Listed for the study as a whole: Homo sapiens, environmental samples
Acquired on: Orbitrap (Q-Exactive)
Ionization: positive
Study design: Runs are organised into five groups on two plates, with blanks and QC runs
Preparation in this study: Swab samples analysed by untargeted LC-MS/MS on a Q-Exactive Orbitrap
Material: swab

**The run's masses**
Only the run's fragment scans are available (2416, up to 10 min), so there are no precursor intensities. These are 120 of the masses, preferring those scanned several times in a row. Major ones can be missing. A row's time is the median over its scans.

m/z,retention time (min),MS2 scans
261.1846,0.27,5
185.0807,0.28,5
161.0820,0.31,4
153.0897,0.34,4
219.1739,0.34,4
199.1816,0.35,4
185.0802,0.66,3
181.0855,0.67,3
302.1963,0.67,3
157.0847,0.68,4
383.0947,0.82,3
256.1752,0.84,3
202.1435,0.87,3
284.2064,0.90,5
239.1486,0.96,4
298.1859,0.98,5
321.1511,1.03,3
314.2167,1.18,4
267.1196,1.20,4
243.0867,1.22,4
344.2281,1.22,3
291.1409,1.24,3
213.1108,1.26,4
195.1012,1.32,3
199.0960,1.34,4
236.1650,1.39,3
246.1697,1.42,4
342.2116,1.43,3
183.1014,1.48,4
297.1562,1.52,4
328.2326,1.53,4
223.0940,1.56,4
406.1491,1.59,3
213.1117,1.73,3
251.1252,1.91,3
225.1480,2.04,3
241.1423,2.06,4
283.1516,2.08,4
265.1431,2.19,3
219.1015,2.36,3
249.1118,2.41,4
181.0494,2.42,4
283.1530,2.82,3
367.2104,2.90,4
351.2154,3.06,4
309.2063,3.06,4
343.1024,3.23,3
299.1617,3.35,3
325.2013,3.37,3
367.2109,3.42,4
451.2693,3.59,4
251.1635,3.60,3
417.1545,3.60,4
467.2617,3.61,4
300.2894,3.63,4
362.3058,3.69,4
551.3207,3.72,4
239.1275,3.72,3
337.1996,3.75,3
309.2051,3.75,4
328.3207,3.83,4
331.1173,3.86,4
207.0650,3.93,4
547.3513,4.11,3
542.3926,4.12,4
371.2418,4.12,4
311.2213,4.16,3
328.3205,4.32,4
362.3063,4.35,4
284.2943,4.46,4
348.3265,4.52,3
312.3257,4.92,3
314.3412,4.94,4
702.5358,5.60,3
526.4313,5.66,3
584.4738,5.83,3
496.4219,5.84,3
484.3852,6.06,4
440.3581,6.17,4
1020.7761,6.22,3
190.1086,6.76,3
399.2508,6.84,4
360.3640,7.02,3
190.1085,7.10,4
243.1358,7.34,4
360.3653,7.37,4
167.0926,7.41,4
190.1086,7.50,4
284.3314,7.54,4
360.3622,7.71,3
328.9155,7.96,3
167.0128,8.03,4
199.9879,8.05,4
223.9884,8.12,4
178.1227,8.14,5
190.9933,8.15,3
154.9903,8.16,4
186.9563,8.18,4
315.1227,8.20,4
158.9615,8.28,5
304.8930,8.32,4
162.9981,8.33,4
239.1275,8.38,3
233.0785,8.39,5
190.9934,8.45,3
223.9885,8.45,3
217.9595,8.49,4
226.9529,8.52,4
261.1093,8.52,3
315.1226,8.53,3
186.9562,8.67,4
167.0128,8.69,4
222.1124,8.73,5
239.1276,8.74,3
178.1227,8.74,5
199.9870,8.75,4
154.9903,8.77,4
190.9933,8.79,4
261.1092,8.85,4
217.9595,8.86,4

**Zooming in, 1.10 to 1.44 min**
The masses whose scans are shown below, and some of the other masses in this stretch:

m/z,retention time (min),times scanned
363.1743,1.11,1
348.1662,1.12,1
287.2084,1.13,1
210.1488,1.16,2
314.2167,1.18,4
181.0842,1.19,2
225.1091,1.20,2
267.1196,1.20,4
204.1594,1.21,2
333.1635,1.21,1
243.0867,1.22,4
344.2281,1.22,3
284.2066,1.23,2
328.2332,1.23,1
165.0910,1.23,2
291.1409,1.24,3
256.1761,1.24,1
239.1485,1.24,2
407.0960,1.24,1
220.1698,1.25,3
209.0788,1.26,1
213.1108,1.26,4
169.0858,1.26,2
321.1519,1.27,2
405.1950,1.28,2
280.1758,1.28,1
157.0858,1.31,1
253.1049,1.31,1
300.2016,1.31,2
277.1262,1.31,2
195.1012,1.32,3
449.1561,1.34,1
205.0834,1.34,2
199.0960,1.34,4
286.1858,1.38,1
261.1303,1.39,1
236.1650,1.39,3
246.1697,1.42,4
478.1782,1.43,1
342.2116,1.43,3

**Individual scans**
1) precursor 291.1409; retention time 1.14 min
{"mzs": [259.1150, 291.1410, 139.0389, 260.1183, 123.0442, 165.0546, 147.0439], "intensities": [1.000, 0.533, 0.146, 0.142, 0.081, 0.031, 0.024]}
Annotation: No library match. Formula candidates: C17H23O2S+, score 0.15. Losses from the precursor: CH4O to 259.1150.

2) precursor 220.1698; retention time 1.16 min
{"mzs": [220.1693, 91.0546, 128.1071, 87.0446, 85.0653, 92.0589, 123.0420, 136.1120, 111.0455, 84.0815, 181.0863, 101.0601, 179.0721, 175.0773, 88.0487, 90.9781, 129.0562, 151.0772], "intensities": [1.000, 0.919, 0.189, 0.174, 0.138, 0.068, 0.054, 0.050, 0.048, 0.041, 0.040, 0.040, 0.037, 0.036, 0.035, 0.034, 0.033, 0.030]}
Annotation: C14H22NO+; most likely C14H21NO as [M+H]+. No structure assigned. Estimated probability 0.93.
Candidates for C14H21NO [M+H]+, with the chance of each: Zylofuramine, CCNC(Cc1ccccc1)C1CCCO1: 0.17; none of these: 0.83
Peak assignments: 220.1693 = C14H22NO+ precursor; 136.1120 = C9H14N+ (loss of C5H8O); 128.1071 = C7H14NO+ (loss of C7H8); 91.0546 = C7H7+ (loss of C7H15NO); 85.0653 = C5H9O+ (loss of C9H13N); 84.0815 = C5H10N+ (loss of C9H12O)

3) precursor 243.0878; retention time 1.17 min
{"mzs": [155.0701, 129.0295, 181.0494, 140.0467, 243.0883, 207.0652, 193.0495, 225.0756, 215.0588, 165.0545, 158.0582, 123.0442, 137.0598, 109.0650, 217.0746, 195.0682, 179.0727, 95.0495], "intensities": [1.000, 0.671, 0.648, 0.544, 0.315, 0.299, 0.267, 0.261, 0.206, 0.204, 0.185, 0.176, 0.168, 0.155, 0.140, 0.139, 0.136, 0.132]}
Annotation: C11H15O6+; most likely C11H14O6 as [M+H]+. No structure assigned. Estimated probability 0.94. Likely class: Organooxygen compounds.
Candidates for C11H14O6 [M+H]+, with the chance of each: 2,3-dihydroxy-1-(4-hydroxy-3,5-dimethoxyphenyl)propan-1-one, COc1cc(C(=O)C(O)CO)cc(OC)c1O: 0.48; methyl 2-hydroxy-2-(4-hydroxy-3,5-dimethoxyphenyl)acetate, COC(=O)C(O)c1cc(OC)c(O)c(OC)c1: 0.04; none of these: 0.48
Peak assignments: 243.0883 = C11H15O6+ precursor; 225.0756 = C11H13O5+ (loss of H2O); 207.0652 = C11H11O4+ (loss of 2 H2O); 193.0495 = C10H9O4+; 181.0494 = C9H9O4+ (loss of C2H6O2); 165.0545 = C9H9O3+ (loss of C2H6O3); 155.0701 = C8H11O3+ (loss of C3H4O3); 140.0467 = C7H8O3+•; 137.0598 = C8H9O2+ (loss of C3H6O4); 123.0442 = C7H7O2+ (loss of C4H8O4); 109.0650 = C7H9O+ (loss of C4H6O5); 95.0495 = C6H7O+ (loss of C5H8O5)

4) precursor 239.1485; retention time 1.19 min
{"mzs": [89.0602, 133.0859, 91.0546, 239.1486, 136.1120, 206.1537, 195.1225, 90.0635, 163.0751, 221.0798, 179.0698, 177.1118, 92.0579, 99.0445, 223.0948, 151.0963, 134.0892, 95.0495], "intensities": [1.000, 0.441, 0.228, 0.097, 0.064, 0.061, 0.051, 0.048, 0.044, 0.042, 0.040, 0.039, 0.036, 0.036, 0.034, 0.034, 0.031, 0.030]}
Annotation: Ion formula C10H23O6+; adduct and structure open. May be an in-source fragment. Estimated probability 0.98.
Peak assignments: 239.1486 = C10H23O6+ precursor; 195.1225 = C8H19O5+ (loss of C2H4O); 91.0546 = C7H7+; 89.0602 = C4H9O2+ (loss of C6H14O4)

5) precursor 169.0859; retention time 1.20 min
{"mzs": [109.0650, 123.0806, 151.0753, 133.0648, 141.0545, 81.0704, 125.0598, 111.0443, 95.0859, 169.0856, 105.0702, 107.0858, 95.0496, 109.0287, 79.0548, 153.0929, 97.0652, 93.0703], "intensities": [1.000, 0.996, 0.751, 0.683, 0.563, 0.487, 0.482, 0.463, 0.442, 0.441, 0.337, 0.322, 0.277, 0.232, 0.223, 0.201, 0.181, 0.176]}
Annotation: Ion formula C9H13O3+; adduct and structure open. Estimated probability 1.00.
Peak assignments: 169.0856 = C9H13O3+ precursor; 151.0753 = C9H11O2+ (loss of H2O); 141.0545 = C7H9O3+ (loss of C2H4); 133.0648 = C9H9O+ (loss of 2 H2O); 125.0598 = C7H9O2+ (loss of C2H4O); 123.0806 = C8H11O+ (loss of CH2O2); 111.0443 = C6H7O2+ (loss of C3H6O); 109.0650 = C7H9O+ (loss of C2H4O2); 109.0287 = C6H5O2+ (loss of C3H8O); 107.0858 = C8H11+ (loss of CH2O3); 105.0702 = C8H9+ (loss of CH2O2 + H2O); 97.0652 = C6H9O+ (loss of C3H4O2); 95.0859 = C7H11+ (loss of C2H2O3); 95.0496 = C6H7O+ (loss of C3H6O2); 93.0703 = C7H9+ (loss of C2H4O3); 81.0704 = C6H9+ (loss of C3H4O3); 79.0548 = C6H7+ (loss of C3H6O3)

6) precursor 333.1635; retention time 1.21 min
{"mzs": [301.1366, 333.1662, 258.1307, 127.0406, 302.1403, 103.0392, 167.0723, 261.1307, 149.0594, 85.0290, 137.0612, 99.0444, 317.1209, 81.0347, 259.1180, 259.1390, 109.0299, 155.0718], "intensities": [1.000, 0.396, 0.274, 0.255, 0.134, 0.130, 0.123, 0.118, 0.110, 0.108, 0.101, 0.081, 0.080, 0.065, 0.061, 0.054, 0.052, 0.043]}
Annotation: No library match. No formula scored well. Losses from the precursor: CH4O to 301.1366, C2H5NO2 to 258.1307. Low-mass fragments fit 103.0392 C4H7O3+, 99.0444 C5H7O2+, 85.0290 C4H5O2+.

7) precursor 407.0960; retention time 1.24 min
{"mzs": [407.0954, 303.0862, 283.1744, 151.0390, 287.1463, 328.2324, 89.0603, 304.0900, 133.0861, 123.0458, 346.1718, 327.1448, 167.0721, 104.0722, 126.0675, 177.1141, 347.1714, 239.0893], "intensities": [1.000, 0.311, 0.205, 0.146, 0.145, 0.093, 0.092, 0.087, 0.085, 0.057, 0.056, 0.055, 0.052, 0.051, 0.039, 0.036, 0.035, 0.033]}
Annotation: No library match. No formula scored well. Low-mass fragments fit 89.0603 C4H9O2+. Possible markers: 89.0603 (polyethylene glycol unit).

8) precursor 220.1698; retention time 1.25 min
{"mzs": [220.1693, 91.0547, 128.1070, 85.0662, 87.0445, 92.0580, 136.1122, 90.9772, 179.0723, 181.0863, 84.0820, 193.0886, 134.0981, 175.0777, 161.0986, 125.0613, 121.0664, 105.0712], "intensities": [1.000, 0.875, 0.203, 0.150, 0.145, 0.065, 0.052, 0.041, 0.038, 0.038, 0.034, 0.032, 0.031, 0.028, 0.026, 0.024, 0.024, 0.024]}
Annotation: C14H22NO+; most likely C14H21NO as [M+H]+. No structure assigned. Estimated probability 0.94.
Candidates for C14H21NO [M+H]+, with the chance of each: Zylofuramine, CCNC(Cc1ccccc1)C1CCCO1: 0.17; none of these: 0.83
Peak assignments: 220.1693 = C14H22NO+ precursor; 136.1122 = C9H14N+ (loss of C5H8O); 128.1070 = C7H14NO+ (loss of C7H8); 91.0547 = C7H7+ (loss of C7H15NO)

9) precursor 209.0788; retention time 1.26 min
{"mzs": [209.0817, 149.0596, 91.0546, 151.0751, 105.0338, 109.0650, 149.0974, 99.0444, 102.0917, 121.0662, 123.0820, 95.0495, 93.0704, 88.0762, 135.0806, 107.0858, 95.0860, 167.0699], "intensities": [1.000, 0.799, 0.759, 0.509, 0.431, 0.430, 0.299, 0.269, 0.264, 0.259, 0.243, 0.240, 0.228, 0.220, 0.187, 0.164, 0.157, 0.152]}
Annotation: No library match. No formula scored well. Low-mass fragments fit 109.0650 C7H9O+, 107.0858 C8H11+, 102.0917 C5H12NO+, 99.0444 C5H7O2+, 95.0860 C7H11+, 95.0495 C6H7O+, 93.0704 C7H9+, 88.0762 C4H10NO+.

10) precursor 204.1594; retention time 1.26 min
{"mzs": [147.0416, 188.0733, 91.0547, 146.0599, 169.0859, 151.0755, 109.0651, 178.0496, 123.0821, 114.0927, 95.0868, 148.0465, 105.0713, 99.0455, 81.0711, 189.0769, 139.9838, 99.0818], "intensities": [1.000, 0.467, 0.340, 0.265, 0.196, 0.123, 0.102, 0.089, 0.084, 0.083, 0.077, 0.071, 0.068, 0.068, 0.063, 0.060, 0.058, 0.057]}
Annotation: Tentative composition C10H22NO3+. Much of the strong signal is not assigned to this ion.

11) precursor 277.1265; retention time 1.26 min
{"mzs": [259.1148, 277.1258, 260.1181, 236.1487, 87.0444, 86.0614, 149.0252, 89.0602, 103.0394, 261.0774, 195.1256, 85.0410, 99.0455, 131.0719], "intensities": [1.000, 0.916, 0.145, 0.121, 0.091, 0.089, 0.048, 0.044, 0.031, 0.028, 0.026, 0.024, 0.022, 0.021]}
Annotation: C10H22NaO7+; most likely C10H22O7 as [M+Na]+. No structure assigned. Estimated probability 0.75.
Peak assignments: 277.1258 = C10H22NaO7+ precursor; 259.1148 = C10H20NaO6+ (loss of H2O); 89.0602 = C4H9O2+ (loss of C6H13NaO5); 87.0444 = C4H7O2+

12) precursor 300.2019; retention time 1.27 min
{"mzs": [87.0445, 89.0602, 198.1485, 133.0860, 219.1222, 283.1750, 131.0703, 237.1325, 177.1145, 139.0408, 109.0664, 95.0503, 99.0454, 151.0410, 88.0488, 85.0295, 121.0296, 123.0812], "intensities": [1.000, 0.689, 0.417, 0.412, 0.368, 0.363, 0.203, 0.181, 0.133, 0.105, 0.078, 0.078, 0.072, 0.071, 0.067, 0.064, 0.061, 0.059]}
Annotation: Ion formula C12H30NO7+; adduct and structure open. Estimated probability 1.00.
Peak assignments: 283.1750 = C12H27O7+ (loss of NH3); 237.1325 = C10H21O6+; 219.1222 = C10H19O5+; 198.1485 = C11H20NO2+; 131.0703 = C6H11O3+; 123.0812 = C8H11O+; 89.0602 = C4H9O2+; 87.0445 = C4H7O2+

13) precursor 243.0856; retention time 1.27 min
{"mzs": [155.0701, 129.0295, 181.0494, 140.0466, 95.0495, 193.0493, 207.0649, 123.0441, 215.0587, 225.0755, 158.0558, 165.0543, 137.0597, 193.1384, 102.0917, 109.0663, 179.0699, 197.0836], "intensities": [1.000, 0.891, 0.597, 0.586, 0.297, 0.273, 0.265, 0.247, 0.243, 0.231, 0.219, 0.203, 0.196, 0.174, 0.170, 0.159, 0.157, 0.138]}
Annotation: C11H15O6+; most likely C11H14O6 as [M+H]+. No structure assigned. Estimated probability 0.94. Likely class: Organooxygen compounds.
Candidates for C11H14O6 [M+H]+, with the chance of each: 2,3-dihydroxy-1-(4-hydroxy-3,5-dimethoxyphenyl)propan-1-one, COc1cc(C(=O)C(O)CO)cc(OC)c1O: 0.48; methyl 2-hydroxy-2-(4-hydroxy-3,5-dimethoxyphenyl)acetate, COC(=O)C(O)c1cc(OC)c(O)c(OC)c1: 0.04; none of these: 0.48
Peak assignments: 225.0755 = C11H13O5+ (loss of H2O); 207.0649 = C11H11O4+ (loss of 2 H2O); 193.0493 = C10H9O4+; 181.0494 = C9H9O4+ (loss of C2H6O2); 179.0699 = C10H11O3+ (loss of CH2O2 + H2O); 165.0543 = C9H9O3+ (loss of C2H6O3); 155.0701 = C8H11O3+ (loss of C3H4O3); 140.0466 = C7H8O3+•; 137.0597 = C8H9O2+ (loss of C3H6O4); 123.0441 = C7H7O2+ (loss of C4H8O4); 95.0495 = C6H7O+ (loss of C5H8O5)

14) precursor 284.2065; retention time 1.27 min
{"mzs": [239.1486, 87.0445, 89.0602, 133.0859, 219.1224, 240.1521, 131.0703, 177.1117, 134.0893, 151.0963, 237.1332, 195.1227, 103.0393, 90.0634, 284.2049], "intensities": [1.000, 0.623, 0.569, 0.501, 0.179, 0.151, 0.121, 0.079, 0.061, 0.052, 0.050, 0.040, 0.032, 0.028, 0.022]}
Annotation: Tentative composition C12H30NO6+. Estimated probability 0.63.
Candidates for C12H26O6 [M+NH4]+, with the chance of each: 3,6,9,12,15-Pentaoxaheptadecan-1-ol, CCOCCOCCOCCOCCOCCO: 0.18; CCOC(COCCOCCOCCO)OCC (in silico): 0.03; none of these: 0.79
Peak assignments: 284.2049 = C12H30NO6+ precursor; 239.1486 = C10H23O6+ (loss of C2H7N); 151.0963 = C6H15O4+ (loss of C6H15NO2); 131.0703 = C6H11O3+; 89.0602 = C4H9O2+; 87.0445 = C4H7O2+

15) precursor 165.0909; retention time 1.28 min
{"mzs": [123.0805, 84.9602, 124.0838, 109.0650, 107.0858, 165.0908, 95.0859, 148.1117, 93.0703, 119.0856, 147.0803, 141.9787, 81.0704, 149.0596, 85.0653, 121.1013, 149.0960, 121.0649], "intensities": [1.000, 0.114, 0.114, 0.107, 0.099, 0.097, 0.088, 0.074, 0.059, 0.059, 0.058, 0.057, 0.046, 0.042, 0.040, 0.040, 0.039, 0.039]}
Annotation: C10H13O2+; most likely C10H12O2 as [M+H]+. No structure assigned. Estimated probability 0.83.
Peak assignments: 165.0908 = C10H13O2+ precursor; 149.0596 = C9H9O2+ (loss of CH4); 147.0803 = C10H11O+ (loss of H2O); 123.0805 = C8H11O+ (loss of C2H2O); 121.1013 = C9H13+ (loss of CO2); 119.0856 = C9H11+ (loss of CH2O2); 109.0650 = C7H9O+ (loss of C3H4O); 107.0858 = C8H11+ (loss of C2H2O2); 95.0859 = C7H11+ (loss of C3H2O2); 93.0703 = C7H9+ (loss of C3H4O2); 85.0653 = C5H9O+ (loss of C5H4O); 81.0704 = C6H9+ (loss of C4H4O2)

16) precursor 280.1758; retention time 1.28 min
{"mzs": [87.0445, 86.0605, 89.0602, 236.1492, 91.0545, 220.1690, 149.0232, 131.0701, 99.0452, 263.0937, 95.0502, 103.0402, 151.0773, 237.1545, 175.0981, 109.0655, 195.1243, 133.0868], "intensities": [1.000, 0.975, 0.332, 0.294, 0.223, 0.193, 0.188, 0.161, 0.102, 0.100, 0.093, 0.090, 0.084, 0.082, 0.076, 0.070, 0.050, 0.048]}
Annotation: Ion formula C12H26NO6+; adduct and structure open. Another ion of the same compound would help confirm this. Estimated probability 0.91.
Peak assignments: 236.1492 = C10H22NO5+ (loss of C2H4O); 131.0701 = C6H11O3+ (loss of C6H15NO3); 109.0655 = C7H9O+; 91.0545 = C7H7+; 89.0602 = C4H9O2+ (loss of C8H17NO4); 87.0445 = C4H7O2+ (loss of C8H19NO4); 86.0605 = C4H8NO+ (loss of C8H18O5)

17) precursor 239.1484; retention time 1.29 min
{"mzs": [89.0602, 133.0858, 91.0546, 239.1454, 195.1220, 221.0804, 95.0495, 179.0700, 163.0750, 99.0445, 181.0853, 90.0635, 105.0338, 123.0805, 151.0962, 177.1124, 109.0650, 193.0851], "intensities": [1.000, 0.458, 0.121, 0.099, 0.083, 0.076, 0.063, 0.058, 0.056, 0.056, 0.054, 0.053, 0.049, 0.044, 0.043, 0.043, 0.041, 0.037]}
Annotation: [M+H]+ of C10H22O6, probably pentaethylene glycol, OCCOCCOCCOCCOCCO. Estimated probability 0.83.
Candidates for C10H22O6 [M+H]+, with the chance of each: pentaethylene glycol, OCCOCCOCCOCCOCCO: 0.83; none of these: 0.17
Peak assignments: 195.1220 = C8H19O5+ (loss of C2H4O); 177.1124 = C8H17O4+ (*CCOCCOCCOCCO); 151.0962 = C6H15O4+ (*OCCOCCOCCO); 123.0805 = C8H11O+; 109.0650 = C7H9O+; 105.0338 = C7H5O+; 99.0445 = C5H7O2+; 95.0495 = C6H7O+; 91.0546 = C7H7+; 89.0602 = C4H9O2+ (*CCOCCO)

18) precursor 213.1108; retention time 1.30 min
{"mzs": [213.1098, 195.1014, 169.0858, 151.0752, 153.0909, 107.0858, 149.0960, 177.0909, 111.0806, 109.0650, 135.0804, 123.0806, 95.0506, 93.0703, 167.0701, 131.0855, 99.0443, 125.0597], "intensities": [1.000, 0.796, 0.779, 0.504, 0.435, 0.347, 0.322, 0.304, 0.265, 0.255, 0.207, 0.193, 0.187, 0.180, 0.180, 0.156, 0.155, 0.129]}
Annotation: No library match. No formula scored well. Losses from the precursor: H2O to 195.1014, 2 H2O to 177.0909, C2H4O2 to 153.0909, CH2O2 + H2O to 149.0960. Low-mass fragments fit 111.0806 C7H11O+, 109.0650 C7H9O+, 107.0858 C8H11+, 99.0443 C5H7O2+, 93.0703 C7H9+.

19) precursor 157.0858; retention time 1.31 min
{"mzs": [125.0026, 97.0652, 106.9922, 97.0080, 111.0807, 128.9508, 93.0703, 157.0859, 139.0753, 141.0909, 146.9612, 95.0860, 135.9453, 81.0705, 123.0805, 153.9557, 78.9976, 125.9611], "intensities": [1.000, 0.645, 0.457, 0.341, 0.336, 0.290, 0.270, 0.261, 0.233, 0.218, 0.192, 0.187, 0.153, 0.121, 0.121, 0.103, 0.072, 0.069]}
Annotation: C8H13O3+; most likely C8H12O3 as [M+H]+. No structure assigned. Much of the strong signal is not assigned to this ion.

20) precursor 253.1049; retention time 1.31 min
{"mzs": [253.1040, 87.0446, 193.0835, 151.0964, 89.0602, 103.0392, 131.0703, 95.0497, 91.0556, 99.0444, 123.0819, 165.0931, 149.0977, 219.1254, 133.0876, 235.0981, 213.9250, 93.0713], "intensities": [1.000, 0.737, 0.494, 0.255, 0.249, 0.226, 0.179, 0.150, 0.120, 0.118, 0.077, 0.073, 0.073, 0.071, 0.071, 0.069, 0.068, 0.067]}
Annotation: C11H18NaO5+; most likely C11H18O5 as [M+Na]+. No structure assigned. A better scan would help confirm this. Estimated probability 0.73.
Peak assignments: 253.1040 = C11H18NaO5+ precursor; 193.0835 = C9H14NaO3+ (loss of C2H4O2); 151.0964 = C6H15O4+ (loss of C5H3NaO); 131.0703 = C6H11O3+ (loss of C5H7NaO2); 103.0392 = C4H7O3+ (loss of C7H11NaO2); 99.0444 = C5H7O2+ (loss of C6H11NaO3); 95.0497 = C6H7O+ (loss of C5H11NaO4); 89.0602 = C4H9O2+ (loss of C7H9NaO3); 87.0446 = C4H7O2+ (loss of C7H11NaO3)

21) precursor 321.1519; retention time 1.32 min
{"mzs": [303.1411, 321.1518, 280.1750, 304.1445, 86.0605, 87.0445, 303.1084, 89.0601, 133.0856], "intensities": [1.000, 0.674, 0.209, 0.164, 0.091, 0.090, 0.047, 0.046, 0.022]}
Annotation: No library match. Formula candidates: C18H25O3S+, score 0.26. Losses from the precursor: H2O to 303.1411. Low-mass fragments fit 87.0445 C4H7O2+, 86.0605 C4H8NO+.

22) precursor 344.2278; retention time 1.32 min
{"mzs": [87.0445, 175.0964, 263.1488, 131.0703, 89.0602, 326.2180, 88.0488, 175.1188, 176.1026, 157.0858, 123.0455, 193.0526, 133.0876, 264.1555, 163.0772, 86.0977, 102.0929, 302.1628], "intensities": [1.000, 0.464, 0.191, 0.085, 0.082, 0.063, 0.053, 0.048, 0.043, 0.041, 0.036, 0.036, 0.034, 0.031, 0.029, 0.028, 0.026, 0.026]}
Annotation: [M+NH4]+ of C14H30O8, probably heptaethylene glycol, OCCOCCOCCOCCOCCOCCOCCO. Estimated probability 0.82. Likely class: Organooxygen compounds.
Candidates for C14H30O8 [M+NH4]+, with the chance of each: heptaethylene glycol, OCCOCCOCCOCCOCCOCCOCCO: 0.82; none of these: 0.18
Peak assignments: 326.2180 = C14H32NO7+ (loss of H2O); 263.1488 = C12H23O6+; 175.0964 = C8H15O4+; 157.0858 = C8H13O3+; 131.0703 = C6H11O3+; 89.0602 = C4H9O2+ (*CCOCCO); 87.0445 = C4H7O2+

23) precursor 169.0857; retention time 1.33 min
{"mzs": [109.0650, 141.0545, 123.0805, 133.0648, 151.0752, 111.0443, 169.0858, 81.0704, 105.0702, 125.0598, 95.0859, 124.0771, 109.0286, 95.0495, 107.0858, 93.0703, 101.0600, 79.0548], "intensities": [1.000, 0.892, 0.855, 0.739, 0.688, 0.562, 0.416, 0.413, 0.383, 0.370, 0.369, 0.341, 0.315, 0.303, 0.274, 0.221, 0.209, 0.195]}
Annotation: Ion formula C9H13O3+; adduct and structure open. Estimated probability 1.00.
Peak assignments: 169.0858 = C9H13O3+ precursor; 151.0752 = C9H11O2+ (loss of H2O); 141.0545 = C7H9O3+ (loss of C2H4); 133.0648 = C9H9O+ (loss of 2 H2O); 125.0598 = C7H9O2+ (loss of C2H4O); 123.0805 = C8H11O+ (loss of CH2O2); 111.0443 = C6H7O2+ (loss of C3H6O); 109.0650 = C7H9O+ (loss of C2H4O2); 109.0286 = C6H5O2+ (loss of C3H8O); 107.0858 = C8H11+ (loss of CH2O3); 105.0702 = C8H9+ (loss of CH2O2 + H2O); 101.0600 = C5H9O2+ (loss of C4H4O); 95.0859 = C7H11+ (loss of C2H2O3); 95.0495 = C6H7O+ (loss of C3H6O2); 93.0703 = C7H9+ (loss of C2H4O3); 81.0704 = C6H9+ (loss of C3H4O3); 79.0548 = C6H7+ (loss of C3H6O3)

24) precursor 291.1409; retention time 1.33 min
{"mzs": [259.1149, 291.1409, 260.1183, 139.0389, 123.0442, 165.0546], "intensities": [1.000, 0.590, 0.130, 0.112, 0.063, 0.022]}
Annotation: Tentative composition C11H24NaO7+. Another ion of the same compound would help confirm this. Estimated probability 0.67.
Peak assignments: 291.1409 = C11H24NaO7+ precursor; 259.1149 = C10H20NaO6+ (loss of CH4O); 139.0389 = C7H7O3+; 123.0442 = C7H7O2+

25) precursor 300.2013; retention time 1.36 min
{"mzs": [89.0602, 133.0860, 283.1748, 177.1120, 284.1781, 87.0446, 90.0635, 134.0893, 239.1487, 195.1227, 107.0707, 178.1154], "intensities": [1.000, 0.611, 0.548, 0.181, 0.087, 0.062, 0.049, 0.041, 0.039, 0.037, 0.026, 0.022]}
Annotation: Hexaethylene glycol, OCCOCCOCCOCCOCCOCCO; C12H26O7, [M+NH4]+. No standard was run. Estimated probability 0.94. Likely class: Organooxygen compounds.
Candidates for C12H26O7 [M+NH4]+, with the chance of each: Hexaethylene glycol, OCCOCCOCCOCCOCCOCCO: 0.94; none of these: 0.06
Peak assignments: 283.1748 = C12H27O7+ (loss of NH3); 89.0602 = C4H9O2+ (*CCOCCO); 87.0446 = C4H7O2+

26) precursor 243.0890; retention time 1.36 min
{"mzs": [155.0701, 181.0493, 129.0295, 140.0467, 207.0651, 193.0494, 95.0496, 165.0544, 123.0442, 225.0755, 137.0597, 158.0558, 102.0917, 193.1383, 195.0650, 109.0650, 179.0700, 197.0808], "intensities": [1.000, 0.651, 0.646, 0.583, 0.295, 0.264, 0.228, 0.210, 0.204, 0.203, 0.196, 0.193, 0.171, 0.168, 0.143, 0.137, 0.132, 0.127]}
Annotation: C11H15O6+; most likely C11H14O6 as [M+H]+. No structure assigned. Estimated probability 0.82.
Peak assignments: 225.0755 = C11H13O5+ (loss of H2O); 207.0651 = C11H11O4+ (loss of 2 H2O); 197.0808 = C10H13O4+ (loss of CH2O2); 195.0650 = C10H11O4+ (loss of CH4O2); 193.0494 = C10H9O4+; 181.0493 = C9H9O4+ (loss of C2H6O2); 179.0700 = C10H11O3+ (loss of CH2O2 + H2O); 165.0544 = C9H9O3+ (loss of C2H6O3); 155.0701 = C8H11O3+ (loss of C3H4O3); 140.0467 = C7H8O3+•; 137.0597 = C8H9O2+ (loss of C3H6O4); 123.0442 = C7H7O2+ (loss of C4H8O4); 109.0650 = C7H9O+ (loss of C4H6O5); 95.0496 = C6H7O+ (loss of C5H8O5)

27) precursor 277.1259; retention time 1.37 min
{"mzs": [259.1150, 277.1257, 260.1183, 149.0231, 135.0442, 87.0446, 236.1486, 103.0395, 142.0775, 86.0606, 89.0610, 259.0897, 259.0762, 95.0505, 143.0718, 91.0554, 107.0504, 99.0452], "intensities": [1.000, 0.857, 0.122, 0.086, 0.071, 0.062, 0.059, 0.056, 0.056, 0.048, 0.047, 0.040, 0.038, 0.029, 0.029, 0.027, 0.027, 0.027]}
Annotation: C10H22NaO7+; most likely C10H22O7 as [M+Na]+. No structure assigned. Estimated probability 0.73.
Peak assignments: 277.1257 = C10H22NaO7+ precursor; 259.1150 = C10H20NaO6+ (loss of H2O); 135.0442 = C8H7O2+; 103.0395 = C4H7O3+; 87.0446 = C4H7O2+

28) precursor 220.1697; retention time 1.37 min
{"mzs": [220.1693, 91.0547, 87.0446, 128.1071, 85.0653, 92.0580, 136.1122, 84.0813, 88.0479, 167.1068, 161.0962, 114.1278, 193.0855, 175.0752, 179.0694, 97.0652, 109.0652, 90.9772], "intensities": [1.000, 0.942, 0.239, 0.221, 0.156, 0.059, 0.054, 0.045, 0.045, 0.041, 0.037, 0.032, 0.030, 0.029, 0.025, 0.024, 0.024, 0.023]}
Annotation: C14H22NO+; most likely C14H21NO as [M+H]+. No structure assigned. A better scan would help confirm this. Estimated probability 0.85.
Candidates for C14H21NO [M+H]+, with the chance of each: Zylofuramine, CCNC(Cc1ccccc1)C1CCCO1: 0.14; none of these: 0.86
Peak assignments: 220.1693 = C14H22NO+ precursor; 136.1122 = C9H14N+ (loss of C5H8O); 128.1071 = C7H14NO+ (loss of C7H8); 91.0547 = C7H7+ (loss of C7H15NO); 85.0653 = C5H9O+ (loss of C9H13N); 84.0813 = C5H10N+ (loss of C9H12O)

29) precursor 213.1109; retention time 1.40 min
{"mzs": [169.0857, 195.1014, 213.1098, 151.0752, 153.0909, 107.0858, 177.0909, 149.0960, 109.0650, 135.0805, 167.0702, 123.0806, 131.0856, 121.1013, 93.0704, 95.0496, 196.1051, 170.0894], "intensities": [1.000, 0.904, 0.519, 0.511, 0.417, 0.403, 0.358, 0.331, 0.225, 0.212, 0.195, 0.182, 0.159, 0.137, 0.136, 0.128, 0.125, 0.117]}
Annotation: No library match. No formula scored well. Losses from the precursor: H2O to 195.1014, 2 H2O to 177.0909, C2H4O2 to 153.0909, CH2O2 + H2O to 149.0960. Low-mass fragments fit 121.1013 C9H13+, 109.0650 C7H9O+, 107.0858 C8H11+, 95.0496 C6H7O+, 93.0704 C7H9+.

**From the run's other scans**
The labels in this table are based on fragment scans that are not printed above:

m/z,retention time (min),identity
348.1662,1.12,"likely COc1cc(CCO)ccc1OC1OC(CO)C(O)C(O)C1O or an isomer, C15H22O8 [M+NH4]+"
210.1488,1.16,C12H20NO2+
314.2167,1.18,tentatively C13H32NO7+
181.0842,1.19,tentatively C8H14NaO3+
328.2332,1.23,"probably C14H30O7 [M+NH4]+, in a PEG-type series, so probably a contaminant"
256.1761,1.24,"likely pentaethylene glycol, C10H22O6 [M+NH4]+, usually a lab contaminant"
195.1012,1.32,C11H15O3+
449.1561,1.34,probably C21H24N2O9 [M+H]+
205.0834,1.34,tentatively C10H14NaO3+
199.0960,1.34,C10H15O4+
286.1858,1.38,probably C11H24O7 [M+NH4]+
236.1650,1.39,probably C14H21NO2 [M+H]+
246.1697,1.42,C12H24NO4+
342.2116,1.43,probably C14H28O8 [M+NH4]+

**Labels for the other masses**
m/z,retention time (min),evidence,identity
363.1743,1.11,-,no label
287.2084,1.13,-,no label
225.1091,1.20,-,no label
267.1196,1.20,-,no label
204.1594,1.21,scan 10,tentatively C10H22NO3+ (the spectrum may be mixed)
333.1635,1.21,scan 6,no label
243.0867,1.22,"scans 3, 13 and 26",probably C11H14O6 [M+H]+
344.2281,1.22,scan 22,"likely heptaethylene glycol, C14H30O8 [M+NH4]+, usually a lab contaminant"
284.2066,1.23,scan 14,"tentatively C12H30NO6+, in a PEG-type series, so probably a contaminant"
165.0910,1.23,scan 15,probably C10H12O2 [M+H]+
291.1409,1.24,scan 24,tentatively C11H24NaO7+
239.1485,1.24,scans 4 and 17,"likely pentaethylene glycol, C10H22O6 [M+H]+, usually a lab contaminant"
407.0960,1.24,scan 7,no label
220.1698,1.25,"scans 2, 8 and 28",probably C14H21NO [M+H]+
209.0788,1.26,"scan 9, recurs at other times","no label (perhaps background, or a peak's tail)"
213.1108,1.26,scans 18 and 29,no label
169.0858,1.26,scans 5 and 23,C9H13O3+
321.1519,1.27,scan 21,no label
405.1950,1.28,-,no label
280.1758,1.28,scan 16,probably C12H26NO6+
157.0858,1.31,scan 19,probably C8H12O3 [M+H]+ (the spectrum may be mixed)
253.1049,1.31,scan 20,probably C11H18O5 [M+Na]+
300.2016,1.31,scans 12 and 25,"Hexaethylene glycol, C12H26O7 [M+NH4]+, usually a lab contaminant"
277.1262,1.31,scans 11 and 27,probably C10H22O7 [M+Na]+
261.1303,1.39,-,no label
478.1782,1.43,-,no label